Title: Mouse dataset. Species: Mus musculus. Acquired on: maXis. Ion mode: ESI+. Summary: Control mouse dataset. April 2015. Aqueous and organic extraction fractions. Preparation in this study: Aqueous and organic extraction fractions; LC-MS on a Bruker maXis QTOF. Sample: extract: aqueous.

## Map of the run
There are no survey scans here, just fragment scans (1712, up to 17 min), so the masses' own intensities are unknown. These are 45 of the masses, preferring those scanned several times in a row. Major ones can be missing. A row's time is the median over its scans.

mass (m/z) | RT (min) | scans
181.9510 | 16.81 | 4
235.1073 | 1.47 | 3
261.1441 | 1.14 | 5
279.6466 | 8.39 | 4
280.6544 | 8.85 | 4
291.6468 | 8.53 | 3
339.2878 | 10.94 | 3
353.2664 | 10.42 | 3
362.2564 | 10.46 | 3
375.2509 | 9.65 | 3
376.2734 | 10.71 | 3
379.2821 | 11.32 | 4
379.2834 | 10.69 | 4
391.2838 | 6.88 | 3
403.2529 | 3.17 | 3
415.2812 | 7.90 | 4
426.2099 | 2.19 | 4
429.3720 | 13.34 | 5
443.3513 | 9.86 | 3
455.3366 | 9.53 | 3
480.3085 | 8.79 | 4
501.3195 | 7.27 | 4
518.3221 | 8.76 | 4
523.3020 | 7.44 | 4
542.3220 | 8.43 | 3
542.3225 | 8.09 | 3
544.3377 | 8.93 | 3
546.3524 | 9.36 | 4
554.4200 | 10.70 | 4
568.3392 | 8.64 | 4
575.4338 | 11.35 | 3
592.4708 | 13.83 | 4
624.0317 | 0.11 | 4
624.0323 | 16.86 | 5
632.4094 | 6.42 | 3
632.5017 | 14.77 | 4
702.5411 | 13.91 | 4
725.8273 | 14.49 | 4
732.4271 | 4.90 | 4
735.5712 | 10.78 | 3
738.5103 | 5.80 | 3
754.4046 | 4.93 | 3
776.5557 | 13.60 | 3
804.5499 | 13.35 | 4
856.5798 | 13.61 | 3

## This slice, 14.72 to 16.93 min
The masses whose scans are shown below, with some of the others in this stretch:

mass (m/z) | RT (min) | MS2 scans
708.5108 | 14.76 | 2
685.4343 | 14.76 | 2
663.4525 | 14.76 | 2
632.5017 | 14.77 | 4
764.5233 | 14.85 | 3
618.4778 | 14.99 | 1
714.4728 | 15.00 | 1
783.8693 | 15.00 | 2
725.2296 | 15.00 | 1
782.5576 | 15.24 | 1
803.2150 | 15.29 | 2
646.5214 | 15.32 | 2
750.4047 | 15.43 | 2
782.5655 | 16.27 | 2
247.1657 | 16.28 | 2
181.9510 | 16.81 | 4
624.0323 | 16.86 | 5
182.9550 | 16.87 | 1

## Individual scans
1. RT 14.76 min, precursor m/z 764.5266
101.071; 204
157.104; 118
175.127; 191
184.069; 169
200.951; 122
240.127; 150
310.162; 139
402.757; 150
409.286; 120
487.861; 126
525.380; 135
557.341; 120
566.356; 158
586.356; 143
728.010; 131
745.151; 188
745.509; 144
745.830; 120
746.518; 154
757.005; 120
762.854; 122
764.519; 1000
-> Mass differences fit H2O to 746.518. Tentative composition C43H75NO8P+. A better scan would help confirm this.

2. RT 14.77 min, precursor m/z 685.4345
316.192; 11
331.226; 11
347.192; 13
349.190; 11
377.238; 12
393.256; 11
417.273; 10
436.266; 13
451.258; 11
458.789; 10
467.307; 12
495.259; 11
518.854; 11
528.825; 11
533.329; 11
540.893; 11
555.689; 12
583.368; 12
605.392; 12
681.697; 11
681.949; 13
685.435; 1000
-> Composition C42H63NaO4P+; not identified further. This ion alone may not settle the call.

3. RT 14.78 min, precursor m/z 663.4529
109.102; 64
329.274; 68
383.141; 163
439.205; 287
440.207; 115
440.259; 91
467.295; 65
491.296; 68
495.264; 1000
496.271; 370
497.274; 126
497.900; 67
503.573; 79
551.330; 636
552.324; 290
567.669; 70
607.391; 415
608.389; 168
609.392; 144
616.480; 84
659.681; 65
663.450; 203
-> Mass differences fit C4H8 to 607.391. [M+H]+ of C42H63O4P, probably Tris(2,4-di-tert-butylphenyl)phosphate, CC(C)(C)c1ccc(OP(=O)(Oc2ccc(C(C)(C)C)cc2C(C)(C)C)Oc2ccc(C(C)(C)C)cc2C(C)(C)C)c(C(C)(C)C)c1. Likely class: Organic phosphoric acids and derivatives.
Ranked candidates for C42H63O4P [M+H]+: Tris(2,4-di-tert-butylphenyl)phosphate, CC(C)(C)c1ccc(OP(=O)(Oc2ccc(C(C)(C)C)cc2C(C)(C)C)Oc2ccc(C(C)(C)C)cc2C(C)(C)C)c(C(C)(C)C)c1 81%; something else 19%

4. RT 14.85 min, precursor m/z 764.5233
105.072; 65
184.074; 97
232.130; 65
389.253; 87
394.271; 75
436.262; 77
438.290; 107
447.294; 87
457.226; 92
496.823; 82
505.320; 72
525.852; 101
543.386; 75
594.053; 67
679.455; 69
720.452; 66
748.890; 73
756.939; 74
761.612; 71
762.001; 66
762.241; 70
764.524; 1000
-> Tentative composition C43H75NO8P+.

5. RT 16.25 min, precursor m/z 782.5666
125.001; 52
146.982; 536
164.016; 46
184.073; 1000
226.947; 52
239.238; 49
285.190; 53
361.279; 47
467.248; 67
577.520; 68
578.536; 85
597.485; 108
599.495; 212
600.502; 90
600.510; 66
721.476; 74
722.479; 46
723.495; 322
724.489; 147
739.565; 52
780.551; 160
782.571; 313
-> Mass differences fit C3H9N to 723.495. Tentative composition C42H82NNaO8P+. Likely class: Glycerophospholipids.

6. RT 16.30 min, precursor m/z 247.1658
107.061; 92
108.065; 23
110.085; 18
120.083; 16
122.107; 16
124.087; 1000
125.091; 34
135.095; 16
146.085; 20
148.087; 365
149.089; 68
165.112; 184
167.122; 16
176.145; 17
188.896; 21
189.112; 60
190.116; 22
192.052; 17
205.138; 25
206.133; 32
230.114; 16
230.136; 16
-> Possibly a dimer of the ion at 124.087. Ranked ion formulas (unconfirmed): C11H23N2O4+, score 0.71. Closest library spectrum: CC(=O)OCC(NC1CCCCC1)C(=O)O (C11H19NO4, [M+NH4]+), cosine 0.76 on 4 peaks; too weak to name it.

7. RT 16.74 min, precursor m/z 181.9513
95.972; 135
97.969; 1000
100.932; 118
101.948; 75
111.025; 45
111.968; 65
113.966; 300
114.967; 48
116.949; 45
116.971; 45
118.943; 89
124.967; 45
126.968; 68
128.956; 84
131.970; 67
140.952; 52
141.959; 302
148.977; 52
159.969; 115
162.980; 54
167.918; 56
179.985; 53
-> Likely inorganic or metal-containing ion.

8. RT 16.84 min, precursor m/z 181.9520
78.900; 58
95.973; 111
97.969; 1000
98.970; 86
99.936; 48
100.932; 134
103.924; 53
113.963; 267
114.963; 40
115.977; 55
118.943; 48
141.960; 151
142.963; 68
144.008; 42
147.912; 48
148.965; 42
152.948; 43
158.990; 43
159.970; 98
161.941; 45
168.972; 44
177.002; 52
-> Likely inorganic or metal-containing ion.

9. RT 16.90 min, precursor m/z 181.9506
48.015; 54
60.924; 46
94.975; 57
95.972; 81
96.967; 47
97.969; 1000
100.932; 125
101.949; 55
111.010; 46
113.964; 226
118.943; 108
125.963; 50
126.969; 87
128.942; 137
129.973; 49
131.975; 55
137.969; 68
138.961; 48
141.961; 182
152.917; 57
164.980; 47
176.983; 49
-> Likely inorganic or metal-containing ion.

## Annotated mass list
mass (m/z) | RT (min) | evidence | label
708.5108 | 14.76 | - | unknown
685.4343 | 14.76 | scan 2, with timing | probably [M+Na]+ of the molecule that gives 663.4525 (likely Tris(2,4-di-tert-butylphenyl)phosphate), usually a lab contaminant
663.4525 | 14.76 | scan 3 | likely Tris(2,4-di-tert-butylphenyl)phosphate, C42H63O4P [M+H]+, usually a lab contaminant
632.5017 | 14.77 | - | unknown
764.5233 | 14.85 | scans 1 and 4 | tentatively C43H75NO8P+
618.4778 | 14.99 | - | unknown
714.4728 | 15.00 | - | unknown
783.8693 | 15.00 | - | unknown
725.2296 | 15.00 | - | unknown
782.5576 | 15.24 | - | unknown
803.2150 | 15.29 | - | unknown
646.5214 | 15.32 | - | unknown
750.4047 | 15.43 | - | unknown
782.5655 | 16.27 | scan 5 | tentatively C42H82NNaO8P+
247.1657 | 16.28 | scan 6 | unknown
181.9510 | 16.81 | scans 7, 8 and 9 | probably an inorganic or metal-containing ion
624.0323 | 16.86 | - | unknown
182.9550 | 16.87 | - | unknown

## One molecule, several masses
- At 14.76 min, 2 masses probably come from one molecule, likely Tris(2,4-di-tert-butylphenyl)phosphate (C42H63O4P), usually a lab contaminant: 663.4525 [M+H]+ and 685.4343 [M+Na]+.